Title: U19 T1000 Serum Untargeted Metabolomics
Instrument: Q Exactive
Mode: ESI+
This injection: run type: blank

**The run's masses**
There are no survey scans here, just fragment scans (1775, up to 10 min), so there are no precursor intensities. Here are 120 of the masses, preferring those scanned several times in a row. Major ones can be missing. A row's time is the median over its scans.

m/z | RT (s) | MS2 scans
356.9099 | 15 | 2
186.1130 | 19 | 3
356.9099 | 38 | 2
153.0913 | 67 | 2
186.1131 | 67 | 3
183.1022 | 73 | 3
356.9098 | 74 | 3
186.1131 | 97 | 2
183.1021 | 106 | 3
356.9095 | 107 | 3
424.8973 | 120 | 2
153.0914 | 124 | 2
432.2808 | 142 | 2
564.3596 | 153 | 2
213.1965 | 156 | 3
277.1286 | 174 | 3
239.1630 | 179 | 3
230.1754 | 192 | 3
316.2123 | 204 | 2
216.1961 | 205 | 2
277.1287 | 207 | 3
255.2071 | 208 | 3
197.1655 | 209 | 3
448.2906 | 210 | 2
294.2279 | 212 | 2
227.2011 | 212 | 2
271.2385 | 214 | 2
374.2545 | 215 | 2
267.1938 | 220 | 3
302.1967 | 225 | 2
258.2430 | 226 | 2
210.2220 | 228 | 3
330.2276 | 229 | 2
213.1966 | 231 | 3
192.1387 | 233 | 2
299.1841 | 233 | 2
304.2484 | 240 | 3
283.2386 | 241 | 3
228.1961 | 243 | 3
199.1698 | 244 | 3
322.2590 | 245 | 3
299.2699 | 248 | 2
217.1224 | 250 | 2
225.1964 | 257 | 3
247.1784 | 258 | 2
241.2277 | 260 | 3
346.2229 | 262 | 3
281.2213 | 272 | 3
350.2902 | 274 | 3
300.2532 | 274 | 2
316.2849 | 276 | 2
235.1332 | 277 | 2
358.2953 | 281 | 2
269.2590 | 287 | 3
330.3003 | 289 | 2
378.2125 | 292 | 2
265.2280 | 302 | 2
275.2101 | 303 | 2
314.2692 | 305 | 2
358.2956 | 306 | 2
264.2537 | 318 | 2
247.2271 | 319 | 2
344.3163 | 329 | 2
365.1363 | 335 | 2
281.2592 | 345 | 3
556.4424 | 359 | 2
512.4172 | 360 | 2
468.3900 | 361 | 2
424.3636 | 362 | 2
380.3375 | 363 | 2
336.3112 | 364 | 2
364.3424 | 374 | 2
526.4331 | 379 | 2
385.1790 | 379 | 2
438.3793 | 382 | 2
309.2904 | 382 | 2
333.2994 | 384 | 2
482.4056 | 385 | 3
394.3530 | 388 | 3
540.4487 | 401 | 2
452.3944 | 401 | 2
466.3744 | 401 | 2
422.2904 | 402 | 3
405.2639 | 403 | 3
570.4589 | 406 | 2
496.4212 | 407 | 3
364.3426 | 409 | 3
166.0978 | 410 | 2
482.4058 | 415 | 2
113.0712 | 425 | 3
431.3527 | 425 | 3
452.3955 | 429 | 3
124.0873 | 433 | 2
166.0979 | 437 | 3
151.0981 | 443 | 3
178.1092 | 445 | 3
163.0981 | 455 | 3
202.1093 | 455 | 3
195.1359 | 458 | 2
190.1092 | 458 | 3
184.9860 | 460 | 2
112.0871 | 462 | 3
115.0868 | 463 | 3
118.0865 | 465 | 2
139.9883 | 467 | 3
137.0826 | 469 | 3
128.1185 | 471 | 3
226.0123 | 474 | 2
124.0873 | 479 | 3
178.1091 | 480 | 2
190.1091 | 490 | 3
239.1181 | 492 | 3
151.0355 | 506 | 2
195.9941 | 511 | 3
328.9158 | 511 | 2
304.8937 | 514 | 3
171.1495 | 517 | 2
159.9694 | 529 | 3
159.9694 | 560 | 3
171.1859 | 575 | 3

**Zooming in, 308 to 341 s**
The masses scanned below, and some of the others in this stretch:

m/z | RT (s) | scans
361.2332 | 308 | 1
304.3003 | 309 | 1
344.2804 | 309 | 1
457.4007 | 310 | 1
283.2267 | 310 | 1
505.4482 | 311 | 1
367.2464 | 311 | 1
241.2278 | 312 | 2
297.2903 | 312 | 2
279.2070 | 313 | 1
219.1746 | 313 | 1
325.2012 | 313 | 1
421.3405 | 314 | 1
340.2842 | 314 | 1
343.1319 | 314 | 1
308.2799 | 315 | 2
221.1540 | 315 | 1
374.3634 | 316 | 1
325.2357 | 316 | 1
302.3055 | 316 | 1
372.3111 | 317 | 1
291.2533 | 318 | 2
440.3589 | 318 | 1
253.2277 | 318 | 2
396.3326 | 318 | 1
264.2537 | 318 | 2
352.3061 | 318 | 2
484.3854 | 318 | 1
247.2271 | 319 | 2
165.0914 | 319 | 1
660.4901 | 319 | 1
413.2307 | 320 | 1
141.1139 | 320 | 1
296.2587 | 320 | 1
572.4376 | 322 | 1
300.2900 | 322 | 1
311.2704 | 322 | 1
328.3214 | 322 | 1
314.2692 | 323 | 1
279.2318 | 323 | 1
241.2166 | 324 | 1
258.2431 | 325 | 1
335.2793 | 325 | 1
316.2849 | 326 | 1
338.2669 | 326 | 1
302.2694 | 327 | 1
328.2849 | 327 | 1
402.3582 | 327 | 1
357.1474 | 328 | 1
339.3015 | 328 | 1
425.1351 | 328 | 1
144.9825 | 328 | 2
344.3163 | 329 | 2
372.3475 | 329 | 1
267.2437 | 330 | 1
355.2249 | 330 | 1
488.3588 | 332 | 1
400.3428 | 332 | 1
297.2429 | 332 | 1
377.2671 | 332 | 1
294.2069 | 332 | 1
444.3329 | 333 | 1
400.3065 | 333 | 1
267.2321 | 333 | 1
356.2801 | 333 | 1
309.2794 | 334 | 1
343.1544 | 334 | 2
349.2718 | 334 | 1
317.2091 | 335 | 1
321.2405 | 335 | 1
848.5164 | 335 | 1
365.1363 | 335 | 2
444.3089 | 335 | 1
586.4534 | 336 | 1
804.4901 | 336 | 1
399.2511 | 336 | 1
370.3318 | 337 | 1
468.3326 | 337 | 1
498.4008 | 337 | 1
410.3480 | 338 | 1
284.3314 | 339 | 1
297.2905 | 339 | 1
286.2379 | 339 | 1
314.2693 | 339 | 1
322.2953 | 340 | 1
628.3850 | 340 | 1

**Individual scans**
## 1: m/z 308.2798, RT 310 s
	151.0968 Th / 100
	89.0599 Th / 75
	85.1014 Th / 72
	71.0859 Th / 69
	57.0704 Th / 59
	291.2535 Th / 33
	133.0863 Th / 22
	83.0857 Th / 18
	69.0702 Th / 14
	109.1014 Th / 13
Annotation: Likely formula C16H34O4 ([M+NH4]+, ion C16H38NO4+). Class: Organooxygen compounds.
Structure candidates for C16H34O4 [M+NH4]+, most likely first:
0.49 2-[2-(2-decoxyethoxy)ethoxy]ethanol, CCCCCCCCCCOCCOCCOCCO
0.14 2-[2-[2-(8-methylnonoxy)ethoxy]ethoxy]ethanol, CC(C)CCCCCCCOCCOCCOCCO
0.06 2-[2-[2-(3-methylnonoxy)ethoxy]ethoxy]ethanol, CCCCCCC(C)CCOCCOCCOCCO
0.04 2-[2-[2-(7-methylnonoxy)ethoxy]ethoxy]ethanol, CCC(C)CCCCCCOCCOCCOCCO
0.27 none of these

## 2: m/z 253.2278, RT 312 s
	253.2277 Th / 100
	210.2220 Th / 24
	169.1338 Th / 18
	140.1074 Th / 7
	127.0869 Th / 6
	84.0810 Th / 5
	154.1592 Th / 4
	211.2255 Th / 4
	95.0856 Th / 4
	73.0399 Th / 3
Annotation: Best ion formula, uncertain: C15H29N2O+.

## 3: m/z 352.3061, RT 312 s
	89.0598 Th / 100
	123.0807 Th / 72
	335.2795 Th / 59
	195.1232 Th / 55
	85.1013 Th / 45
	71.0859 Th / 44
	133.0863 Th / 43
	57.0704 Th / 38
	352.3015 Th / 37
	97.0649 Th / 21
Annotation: Tentatively 2-[2-[2-(2-decoxyethoxy)ethoxy]ethoxy]ethanol, CCCCCCCCCCOCCOCCOCCOCCO or a related isomer (C18H38O5, [M+NH4]+). Class: Organooxygen compounds.

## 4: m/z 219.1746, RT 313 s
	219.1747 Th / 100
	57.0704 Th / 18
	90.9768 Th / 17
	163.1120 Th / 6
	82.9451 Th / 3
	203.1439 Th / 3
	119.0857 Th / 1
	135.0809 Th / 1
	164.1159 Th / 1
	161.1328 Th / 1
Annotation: Likely formula C15H22O ([M+H]+, ion C15H23O+).
Structure candidates, most likely first:
0.20 3,5-Di-tert-butylbenzaldehyde, CC(C)(C)c1cc(C=O)cc(C(C)(C)C)c1 as [M+H]+
0.05 3,5-Di-tert-butyl-4-hydroxybenzyl alcohol, CC(C)(C)c1cc(CO)cc(C(C)(C)C)c1O as [M+H-H2O]+
0.75 none of these

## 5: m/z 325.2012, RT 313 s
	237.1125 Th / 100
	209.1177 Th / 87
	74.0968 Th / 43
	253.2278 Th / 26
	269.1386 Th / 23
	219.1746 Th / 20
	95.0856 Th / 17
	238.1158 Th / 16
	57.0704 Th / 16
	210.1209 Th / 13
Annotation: Best ion formula, uncertain: C18H29O5+.

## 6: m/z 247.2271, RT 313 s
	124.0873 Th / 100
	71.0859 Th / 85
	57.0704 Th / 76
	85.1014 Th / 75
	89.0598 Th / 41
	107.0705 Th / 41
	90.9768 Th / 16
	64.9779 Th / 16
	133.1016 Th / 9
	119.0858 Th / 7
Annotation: Ion formula C14H31O3+; adduct and structure open. Class: Organooxygen compounds.

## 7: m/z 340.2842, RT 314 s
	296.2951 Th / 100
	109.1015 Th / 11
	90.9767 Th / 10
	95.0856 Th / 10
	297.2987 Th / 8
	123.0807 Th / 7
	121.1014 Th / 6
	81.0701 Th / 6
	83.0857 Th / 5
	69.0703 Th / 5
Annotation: Ion formula C20H38NO3+; adduct and structure open.

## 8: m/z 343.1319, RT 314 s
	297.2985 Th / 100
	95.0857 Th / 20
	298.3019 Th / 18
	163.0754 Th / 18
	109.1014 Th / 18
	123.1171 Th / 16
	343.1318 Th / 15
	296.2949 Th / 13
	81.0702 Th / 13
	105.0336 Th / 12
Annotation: Fragments with one fitting formula: 123.1171 C9H15+, 109.1014 C8H13+, 95.0857 C7H11+, 81.0702 C6H9+.

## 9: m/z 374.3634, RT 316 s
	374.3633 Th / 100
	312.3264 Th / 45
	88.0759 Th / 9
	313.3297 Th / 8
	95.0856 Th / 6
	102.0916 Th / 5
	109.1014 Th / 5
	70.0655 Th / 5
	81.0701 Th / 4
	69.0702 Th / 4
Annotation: Assigned product ions: 312.3264 C20H42NO+, 109.1014 C8H13+, 95.0856 C7H11+, 81.0701 C6H9+, 69.0702 C5H9+. Best ion formula, uncertain: C22H48NO3+.

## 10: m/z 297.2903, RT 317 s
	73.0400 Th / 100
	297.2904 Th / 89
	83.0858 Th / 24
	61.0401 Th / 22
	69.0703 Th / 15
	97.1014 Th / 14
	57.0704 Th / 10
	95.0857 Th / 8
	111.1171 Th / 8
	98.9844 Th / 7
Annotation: Assigned product ions: 97.1014 C7H13+, 83.0858 C6H11+, 73.0400 C2H5N2O+, 69.0703 C5H9+. Tentatively [(Z)-heptadec-8-enyl]urea, CCCCCCCCC=CCCCCCCCNC(N)=O or a related isomer (C18H36N2O, [M+H]+).

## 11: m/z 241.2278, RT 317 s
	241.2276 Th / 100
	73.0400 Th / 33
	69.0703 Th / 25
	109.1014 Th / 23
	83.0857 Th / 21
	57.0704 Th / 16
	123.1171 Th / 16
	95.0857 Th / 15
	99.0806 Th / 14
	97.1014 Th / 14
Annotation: Peaks explained: 109.1014 C8H13+, 83.0857 C6H11+, 73.0400 C2H5N2O+, 69.0703 C5H9+. Likely formula C14H28N2O ([M+H]+, ion C14H29N2O+).

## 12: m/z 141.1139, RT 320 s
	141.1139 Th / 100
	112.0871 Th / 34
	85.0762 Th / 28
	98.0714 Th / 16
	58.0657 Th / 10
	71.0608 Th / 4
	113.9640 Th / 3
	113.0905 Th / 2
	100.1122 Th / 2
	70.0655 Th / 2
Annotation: Likely formula C6H12N4 ([M+H]+, ion C6H13N4+).

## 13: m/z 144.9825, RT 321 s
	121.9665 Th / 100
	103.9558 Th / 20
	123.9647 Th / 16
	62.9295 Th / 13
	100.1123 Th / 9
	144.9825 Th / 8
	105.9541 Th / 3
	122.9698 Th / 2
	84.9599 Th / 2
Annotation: Reads as inorganic or metal-containing ion.

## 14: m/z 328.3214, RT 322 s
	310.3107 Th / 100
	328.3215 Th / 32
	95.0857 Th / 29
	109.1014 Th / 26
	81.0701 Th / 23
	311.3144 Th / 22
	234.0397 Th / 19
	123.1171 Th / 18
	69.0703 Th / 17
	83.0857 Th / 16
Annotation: Ion formula C20H42NO2+; adduct and structure open.

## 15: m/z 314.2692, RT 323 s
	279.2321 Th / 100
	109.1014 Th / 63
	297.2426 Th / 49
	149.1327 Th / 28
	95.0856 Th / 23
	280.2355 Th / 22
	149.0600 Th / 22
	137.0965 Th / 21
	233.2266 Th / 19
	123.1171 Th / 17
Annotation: Ion formula C18H36NO3+; adduct and structure open.

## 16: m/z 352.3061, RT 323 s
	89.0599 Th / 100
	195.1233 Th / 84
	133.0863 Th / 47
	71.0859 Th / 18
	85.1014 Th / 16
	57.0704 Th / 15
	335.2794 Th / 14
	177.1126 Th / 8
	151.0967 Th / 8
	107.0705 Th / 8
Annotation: Likely formula C18H38O5 ([M+NH4]+, ion C18H42NO5+). Class: Organooxygen compounds.
Structure candidates for C18H38O5 [M+NH4]+, most likely first:
0.37 2-[2-[2-(2-decoxyethoxy)ethoxy]ethoxy]ethanol, CCCCCCCCCCOCCOCCOCCOCCO
0.05 2-[2-[2-[2-(8-methylnonoxy)ethoxy]ethoxy]ethoxy]ethanol, CC(C)CCCCCCCOCCOCCOCCOCCO
0.58 none of these

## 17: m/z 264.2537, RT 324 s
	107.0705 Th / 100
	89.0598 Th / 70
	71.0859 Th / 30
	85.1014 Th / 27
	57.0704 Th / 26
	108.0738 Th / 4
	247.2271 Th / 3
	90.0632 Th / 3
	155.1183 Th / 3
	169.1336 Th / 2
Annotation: Likely formula C14H30O3 ([M+NH4]+, ion C14H34NO3+).
Structure candidates for C14H30O3 [M+NH4]+, most likely first:
0.24 2-(2-decoxyethoxy)ethanol, CCCCCCCCCCOCCOCCO
0.08 2-[2-(8-methylnonoxy)ethoxy]ethanol, CC(C)CCCCCCCOCCOCCO
0.04 2-[2-(7-methylnonoxy)ethoxy]ethanol, CCC(C)CCCCCCOCCOCCO
0.64 none of these

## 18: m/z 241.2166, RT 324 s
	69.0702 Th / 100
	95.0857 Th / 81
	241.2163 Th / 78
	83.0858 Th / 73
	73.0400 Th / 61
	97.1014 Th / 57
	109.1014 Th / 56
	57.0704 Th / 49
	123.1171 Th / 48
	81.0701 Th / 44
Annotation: Ion formula C15H29O2+; adduct and structure open.

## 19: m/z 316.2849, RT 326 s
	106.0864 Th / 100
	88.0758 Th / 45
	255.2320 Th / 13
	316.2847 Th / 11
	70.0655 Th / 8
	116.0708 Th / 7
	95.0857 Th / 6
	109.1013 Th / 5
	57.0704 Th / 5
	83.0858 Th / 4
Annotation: Tentatively N,N-bis(2-hydroxyethyl)tetradecanamide, CCCCCCCCCCCCCC(=O)N(CCO)CCO or a related isomer (C18H37NO3, [M+H]+). Class: Fatty Acyls.

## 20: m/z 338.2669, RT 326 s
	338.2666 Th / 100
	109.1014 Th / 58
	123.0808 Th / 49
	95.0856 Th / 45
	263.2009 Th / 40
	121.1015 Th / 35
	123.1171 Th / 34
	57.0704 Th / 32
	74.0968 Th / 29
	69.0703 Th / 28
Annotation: Appears at about the same time as scan 19, and the two masses fit one molecule, C18H37NO3, as [M+H]+ there and [M+Na]+ here. The ion is then C18H37NNaO3+.

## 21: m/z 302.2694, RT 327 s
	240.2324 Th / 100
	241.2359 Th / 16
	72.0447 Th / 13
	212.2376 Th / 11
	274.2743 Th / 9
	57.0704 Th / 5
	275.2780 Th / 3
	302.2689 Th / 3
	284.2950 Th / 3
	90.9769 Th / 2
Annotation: Assigned product ions: 274.2743 C16H36NO2+, 240.2324 C15H30NO+, 212.2376 C14H30N+, 72.0447 C3H6NO+, 57.0704 C4H9+. Likely formula C17H35NO3 ([M+H]+, ion C17H36NO3+).

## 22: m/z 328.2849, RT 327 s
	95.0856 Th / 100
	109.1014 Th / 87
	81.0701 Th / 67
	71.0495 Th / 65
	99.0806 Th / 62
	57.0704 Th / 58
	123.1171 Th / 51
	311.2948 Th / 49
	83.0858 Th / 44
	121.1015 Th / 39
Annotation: Ion formula C19H38NO3+; adduct and structure open.

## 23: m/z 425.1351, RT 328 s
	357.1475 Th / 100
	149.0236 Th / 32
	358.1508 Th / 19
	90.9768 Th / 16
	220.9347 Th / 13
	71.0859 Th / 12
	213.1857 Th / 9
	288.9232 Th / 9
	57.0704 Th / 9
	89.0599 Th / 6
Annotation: Fragments with one fitting formula: 89.0599 C4H9O2+, 71.0859 C5H11+, 57.0704 C4H9+.

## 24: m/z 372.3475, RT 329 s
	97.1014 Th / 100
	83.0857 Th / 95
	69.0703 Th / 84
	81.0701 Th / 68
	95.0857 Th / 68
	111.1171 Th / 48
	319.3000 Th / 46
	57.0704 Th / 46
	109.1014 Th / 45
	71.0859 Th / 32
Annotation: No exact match. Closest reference: FA 22:1 amide ([M+H]+ 338.3417), shifted by +34.0055 (+H2O2). Ion C22H46NO3+, neutral C22H45NO3. The formula is firmer than the structure.

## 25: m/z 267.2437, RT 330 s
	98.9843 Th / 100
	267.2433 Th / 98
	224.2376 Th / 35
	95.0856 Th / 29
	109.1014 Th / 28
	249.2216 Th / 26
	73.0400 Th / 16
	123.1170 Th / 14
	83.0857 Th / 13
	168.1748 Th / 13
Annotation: Precursor loses HNCO to 224.2376. Fragments with one fitting formula: 123.1170 C9H15+, 109.1014 C8H13+, 95.0856 C7H11+, 83.0857 C6H11+, 73.0400 C2H5N2O+.

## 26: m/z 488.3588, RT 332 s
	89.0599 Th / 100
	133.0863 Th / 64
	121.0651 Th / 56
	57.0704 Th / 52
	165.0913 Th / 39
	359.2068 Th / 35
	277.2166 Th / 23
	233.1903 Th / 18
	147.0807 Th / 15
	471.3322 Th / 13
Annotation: Fragments: 359.2068 C18H31O7+, 165.0913 C10H13O2+, 121.0651 C8H9O+, 57.0704 C4H9+. [M+NH4]+ of C26H46O7, probably CC(C)(C)CC(C)(C)c1ccc(OCCOCCOCCOCCOCCOCCO)cc1. Class: Benzene and substituted derivatives.
Structure candidates for C26H46O7 [M+NH4]+, most likely first:
0.77 CC(C)(C)CC(C)(C)c1ccc(OCCOCCOCCOCCOCCOCCO)cc1
0.23 none of these

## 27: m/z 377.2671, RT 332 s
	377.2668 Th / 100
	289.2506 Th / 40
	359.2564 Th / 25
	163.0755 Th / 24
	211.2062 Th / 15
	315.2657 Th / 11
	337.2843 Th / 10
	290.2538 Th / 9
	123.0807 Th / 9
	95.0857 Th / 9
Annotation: Likely formula C21H38O4 ([M+Na]+, ion C21H38NaO4+).

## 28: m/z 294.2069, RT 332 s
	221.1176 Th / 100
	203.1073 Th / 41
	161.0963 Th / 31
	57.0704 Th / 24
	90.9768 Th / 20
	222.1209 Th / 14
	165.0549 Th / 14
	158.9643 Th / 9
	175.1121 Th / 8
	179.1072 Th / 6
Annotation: Ion formula C17H28NO3+; adduct and structure open.

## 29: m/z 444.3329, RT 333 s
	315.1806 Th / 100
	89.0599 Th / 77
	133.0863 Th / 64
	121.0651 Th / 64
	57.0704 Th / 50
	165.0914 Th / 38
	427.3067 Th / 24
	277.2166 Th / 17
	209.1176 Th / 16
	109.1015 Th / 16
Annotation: Fragment formulas: 315.1806 C16H27O6+, 121.0651 C8H9O+, 57.0704 C4H9+. [M+NH4]+ of C24H42O6, probably CC(C)(C)CC(C)(C)c1ccc(OCCOCCOCCOCCOCCO)cc1. Class: Benzene and substituted derivatives.
Structure candidates for C24H42O6 [M+NH4]+, most likely first:
0.75 CC(C)(C)CC(C)(C)c1ccc(OCCOCCOCCOCCOCCO)cc1
0.25 none of these

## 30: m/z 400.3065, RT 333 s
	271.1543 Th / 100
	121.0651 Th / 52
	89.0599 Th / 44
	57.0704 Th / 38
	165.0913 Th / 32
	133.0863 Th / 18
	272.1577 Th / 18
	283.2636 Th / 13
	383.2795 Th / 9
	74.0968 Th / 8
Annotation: Fragment formulas: 383.2795 C22H39O5+, 283.2636 C18H35O2+, 271.1543 C14H23O5+, 165.0913 C10H13O2+, 121.0651 C8H9O+, 57.0704 C4H9+. Ion formula C22H42NO5+; adduct and structure open. Class: Benzene and substituted derivatives.

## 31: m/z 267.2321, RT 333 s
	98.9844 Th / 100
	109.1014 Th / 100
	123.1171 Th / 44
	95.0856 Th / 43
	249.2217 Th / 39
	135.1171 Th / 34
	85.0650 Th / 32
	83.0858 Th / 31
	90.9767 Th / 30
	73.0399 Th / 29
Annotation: Likely formula C17H30O2 ([M+H]+, ion C17H31O2+).

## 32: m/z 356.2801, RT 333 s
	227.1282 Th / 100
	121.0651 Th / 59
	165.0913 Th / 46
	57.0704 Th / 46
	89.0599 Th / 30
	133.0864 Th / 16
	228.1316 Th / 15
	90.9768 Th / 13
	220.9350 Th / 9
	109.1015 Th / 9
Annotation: [M+NH4]+ of C20H34O4, probably CC(C)(C)CC(C)(C)c1ccc(OCCOCCOCCO)cc1. Class: Benzene and substituted derivatives.
Structure candidates for C20H34O4 [M+NH4]+, most likely first:
0.71 CC(C)(C)CC(C)(C)c1ccc(OCCOCCOCCO)cc1
0.29 none of these

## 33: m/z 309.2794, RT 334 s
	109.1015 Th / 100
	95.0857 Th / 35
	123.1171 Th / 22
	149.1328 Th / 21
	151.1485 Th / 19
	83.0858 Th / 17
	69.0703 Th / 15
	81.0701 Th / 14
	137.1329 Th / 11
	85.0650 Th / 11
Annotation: Ion formula C20H37O2+; adduct and structure open.

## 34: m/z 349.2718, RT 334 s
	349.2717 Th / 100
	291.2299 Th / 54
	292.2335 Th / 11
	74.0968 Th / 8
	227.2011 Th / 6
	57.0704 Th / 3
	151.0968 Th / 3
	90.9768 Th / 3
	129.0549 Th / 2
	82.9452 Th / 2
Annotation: Best ion formula, uncertain: C20H38NaO3+. Another ion of the same compound would help confirm this.

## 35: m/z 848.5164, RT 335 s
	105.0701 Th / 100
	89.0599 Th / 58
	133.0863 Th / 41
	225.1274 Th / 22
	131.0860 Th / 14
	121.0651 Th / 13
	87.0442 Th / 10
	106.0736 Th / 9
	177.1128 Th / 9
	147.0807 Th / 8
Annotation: Assigned product ions: 225.1274 C16H17O+, 105.0701 C8H9+. Best ion formula, uncertain: C46H74NO13+.
Structure candidates for C46H70O13 [M+NH4]+, most likely first:
0.11 CC(OCCOCCOCCOCCOCCOCCOCCOCCOCCOCCOCCOCCOc1ccc(C(C)c2ccccc2)cc1)c1ccccc1 (in silico)
0.89 none of these

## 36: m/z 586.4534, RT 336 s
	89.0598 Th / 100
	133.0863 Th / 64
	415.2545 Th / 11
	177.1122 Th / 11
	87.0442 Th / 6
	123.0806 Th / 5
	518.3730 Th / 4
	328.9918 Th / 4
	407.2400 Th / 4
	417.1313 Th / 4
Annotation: Likely formula C29H60O10 ([M+NH4]+, ion C29H64NO10+). Class: Organooxygen compounds.
Structure candidates for C29H60O10 [M+NH4]+, most likely first:
0.17 CCCCCCCCCCCOCCOCCOCCOCCOCCOCCOCCOCCOCCO
0.05 CCCCCCCCCC(C)OCCOCCOCCOCCOCCOCCOCCOCCOCCO (in silico)
0.78 none of these

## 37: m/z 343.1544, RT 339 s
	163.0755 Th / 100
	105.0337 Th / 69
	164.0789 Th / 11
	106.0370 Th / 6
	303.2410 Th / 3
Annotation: [M+H]+ of C20H22O5; best candidate, uncertain: Di(propylene glycol) dibenzoate, CC(COCC(C)OC(=O)c1ccccc1)OC(=O)c1ccccc1. Class: Benzene and substituted derivatives.
Structure candidates for C20H22O5 [M+H]+, most likely first:
0.61 Di(propylene glycol) dibenzoate, CC(COCC(C)OC(=O)c1ccccc1)OC(=O)c1ccccc1
0.11 2-(2-benzoyloxypropoxy)propyl benzoate, CC(COC(=O)c1ccccc1)OCC(C)OC(=O)c1ccccc1
0.10 3-(3-benzoyloxypropoxy)propyl benzoate, O=C(OCCCOCCCOC(=O)c1ccccc1)c1ccccc1
0.09 2-(1-benzoyloxypropan-2-yloxy)propyl benzoate, CC(COC(=O)c1ccccc1)OC(C)COC(=O)c1ccccc1
0.09 none of these

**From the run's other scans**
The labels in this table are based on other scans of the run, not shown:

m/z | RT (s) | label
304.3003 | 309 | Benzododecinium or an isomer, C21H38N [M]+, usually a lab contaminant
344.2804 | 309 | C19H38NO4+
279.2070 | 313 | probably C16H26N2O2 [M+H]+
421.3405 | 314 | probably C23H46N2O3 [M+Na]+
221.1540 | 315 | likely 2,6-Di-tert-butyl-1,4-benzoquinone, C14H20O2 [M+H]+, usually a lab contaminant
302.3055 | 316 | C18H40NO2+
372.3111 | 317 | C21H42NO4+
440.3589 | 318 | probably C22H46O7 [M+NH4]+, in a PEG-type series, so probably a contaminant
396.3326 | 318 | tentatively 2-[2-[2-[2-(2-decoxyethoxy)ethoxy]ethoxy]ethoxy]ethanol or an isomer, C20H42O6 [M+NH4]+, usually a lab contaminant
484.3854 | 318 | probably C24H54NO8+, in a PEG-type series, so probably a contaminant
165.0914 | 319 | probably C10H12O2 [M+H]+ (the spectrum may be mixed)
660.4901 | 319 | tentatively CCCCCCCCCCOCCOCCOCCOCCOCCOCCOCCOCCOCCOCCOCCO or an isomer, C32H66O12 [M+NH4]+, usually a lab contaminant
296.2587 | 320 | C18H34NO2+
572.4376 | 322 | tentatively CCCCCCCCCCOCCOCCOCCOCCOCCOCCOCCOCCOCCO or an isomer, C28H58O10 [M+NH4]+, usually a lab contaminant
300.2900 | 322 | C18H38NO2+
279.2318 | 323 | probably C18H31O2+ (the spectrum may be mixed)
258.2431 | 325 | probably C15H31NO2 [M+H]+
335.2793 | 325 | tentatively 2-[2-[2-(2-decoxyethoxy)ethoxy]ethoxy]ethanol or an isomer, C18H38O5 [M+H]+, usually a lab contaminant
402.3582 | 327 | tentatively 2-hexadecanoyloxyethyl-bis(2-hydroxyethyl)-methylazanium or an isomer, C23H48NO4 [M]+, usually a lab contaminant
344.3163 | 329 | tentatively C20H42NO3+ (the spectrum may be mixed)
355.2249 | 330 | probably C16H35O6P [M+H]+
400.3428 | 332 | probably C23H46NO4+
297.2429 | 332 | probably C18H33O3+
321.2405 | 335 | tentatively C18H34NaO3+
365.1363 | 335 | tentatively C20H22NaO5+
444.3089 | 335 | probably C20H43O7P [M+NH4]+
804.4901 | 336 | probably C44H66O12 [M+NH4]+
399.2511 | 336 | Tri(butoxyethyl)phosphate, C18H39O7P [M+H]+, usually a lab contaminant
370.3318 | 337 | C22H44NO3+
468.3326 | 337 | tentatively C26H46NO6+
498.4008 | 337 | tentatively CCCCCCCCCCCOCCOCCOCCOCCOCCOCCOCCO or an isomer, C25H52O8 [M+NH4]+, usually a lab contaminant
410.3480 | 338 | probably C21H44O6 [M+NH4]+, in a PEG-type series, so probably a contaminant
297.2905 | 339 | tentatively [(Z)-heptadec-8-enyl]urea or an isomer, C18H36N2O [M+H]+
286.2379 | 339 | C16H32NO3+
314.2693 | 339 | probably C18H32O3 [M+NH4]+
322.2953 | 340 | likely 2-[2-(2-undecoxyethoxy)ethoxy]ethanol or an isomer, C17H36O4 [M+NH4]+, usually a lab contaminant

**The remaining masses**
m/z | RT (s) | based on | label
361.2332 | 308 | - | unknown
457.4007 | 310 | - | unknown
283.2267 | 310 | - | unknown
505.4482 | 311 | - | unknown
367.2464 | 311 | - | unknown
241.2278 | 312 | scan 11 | probably C14H28N2O [M+H]+
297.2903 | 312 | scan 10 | tentatively [(Z)-heptadec-8-enyl]urea or an isomer, C18H36N2O [M+H]+
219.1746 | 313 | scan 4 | probably C15H22O [M+H]+
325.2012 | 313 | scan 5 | tentatively C18H29O5+
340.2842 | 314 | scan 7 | C20H38NO3+
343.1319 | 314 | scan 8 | unknown
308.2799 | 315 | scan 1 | probably C16H34O4 [M+NH4]+, in a PEG-type series, so probably a contaminant
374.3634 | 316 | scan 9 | tentatively C22H48NO3+
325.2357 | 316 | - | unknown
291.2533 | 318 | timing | probably [M+H]+ of the molecule that gives 308.2799 (C16H34O4), in a PEG-type series, so probably a contaminant
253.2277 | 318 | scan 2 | tentatively C15H29N2O+
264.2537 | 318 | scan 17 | probably C14H30O3 [M+NH4]+, in a PEG-type series, so probably a contaminant
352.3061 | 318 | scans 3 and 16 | tentatively 2-[2-[2-(2-decoxyethoxy)ethoxy]ethoxy]ethanol or an isomer, C18H38O5 [M+NH4]+, usually a lab contaminant
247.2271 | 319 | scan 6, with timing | probably [M+H]+ of the molecule that gives 264.2537 (C14H30O3), in a PEG-type series, so probably a contaminant
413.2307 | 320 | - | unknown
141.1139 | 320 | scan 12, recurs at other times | probably C6H12N4 [M+H]+ (perhaps background, or a peak's tail)
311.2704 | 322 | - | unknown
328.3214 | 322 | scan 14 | C20H42NO2+
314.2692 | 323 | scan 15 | C18H36NO3+
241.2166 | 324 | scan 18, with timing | probably [M+H-NH3]+ of the molecule that gives 258.2431 (C15H31NO2)
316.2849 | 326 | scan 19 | tentatively N,N-bis(2-hydroxyethyl)tetradecanamide or an isomer, C18H37NO3 [M+H]+, usually a lab contaminant
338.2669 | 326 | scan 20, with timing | probably [M+Na]+ of the molecule that gives 316.2849 (tentatively N,N-bis(2-hydroxyethyl)tetradecanamide or an isomer), usually a lab contaminant
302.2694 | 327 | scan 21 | probably C17H35NO3 [M+H]+
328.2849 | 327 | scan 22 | C19H38NO3+
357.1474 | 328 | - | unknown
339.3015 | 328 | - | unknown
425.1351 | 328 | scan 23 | unknown
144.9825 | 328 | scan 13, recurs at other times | probably an inorganic or metal-containing ion (perhaps background, or a peak's tail)
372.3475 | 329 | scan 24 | probably C22H45NO3 [M+H]+
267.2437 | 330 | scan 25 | unknown
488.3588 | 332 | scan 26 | likely CC(C)(C)CC(C)(C)c1ccc(OCCOCCOCCOCCOCCOCCO)cc1, C26H46O7 [M+NH4]+, usually a lab contaminant
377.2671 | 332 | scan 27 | probably C21H38O4 [M+Na]+
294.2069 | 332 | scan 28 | C17H28NO3+
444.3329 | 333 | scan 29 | likely CC(C)(C)CC(C)(C)c1ccc(OCCOCCOCCOCCOCCO)cc1, C24H42O6 [M+NH4]+, usually a lab contaminant
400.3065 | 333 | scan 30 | C22H42NO5+
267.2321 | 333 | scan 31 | probably C17H30O2 [M+H]+
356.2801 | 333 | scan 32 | likely CC(C)(C)CC(C)(C)c1ccc(OCCOCCOCCO)cc1, C20H34O4 [M+NH4]+, usually a lab contaminant
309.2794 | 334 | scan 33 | C20H37O2+
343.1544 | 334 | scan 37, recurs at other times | tentatively Di(propylene glycol) dibenzoate, C20H22O5 [M+H]+, usually a lab contaminant (perhaps background, or a peak's tail)
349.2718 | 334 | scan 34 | tentatively C20H38NaO3+
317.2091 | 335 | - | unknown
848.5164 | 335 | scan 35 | tentatively C46H74NO13+
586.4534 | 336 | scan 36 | probably C29H60O10 [M+NH4]+, in a PEG-type series, so probably a contaminant
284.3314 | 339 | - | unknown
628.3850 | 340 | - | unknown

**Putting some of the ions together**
- At 315 s, 2 masses probably come from one molecule, C16H34O4, in a PEG-type series, so probably a contaminant: 308.2799 [M+NH4]+ and 291.2533 [M+H]+.
- At 318 s, 2 masses probably come from one molecule, C14H30O3, in a PEG-type series, so probably a contaminant: 264.2537 [M+NH4]+ and 247.2271 [M+H]+.
- At 325 s, 2 masses probably come from one molecule, C15H31NO2: 258.2431 [M+H]+ and 241.2166 [M+H-NH3]+.
- At 326 s, 2 masses probably come from one molecule, tentatively N,N-bis(2-hydroxyethyl)tetradecanamide or an isomer (C18H37NO3), usually a lab contaminant: 316.2849 [M+H]+ and 338.2669 [M+Na]+.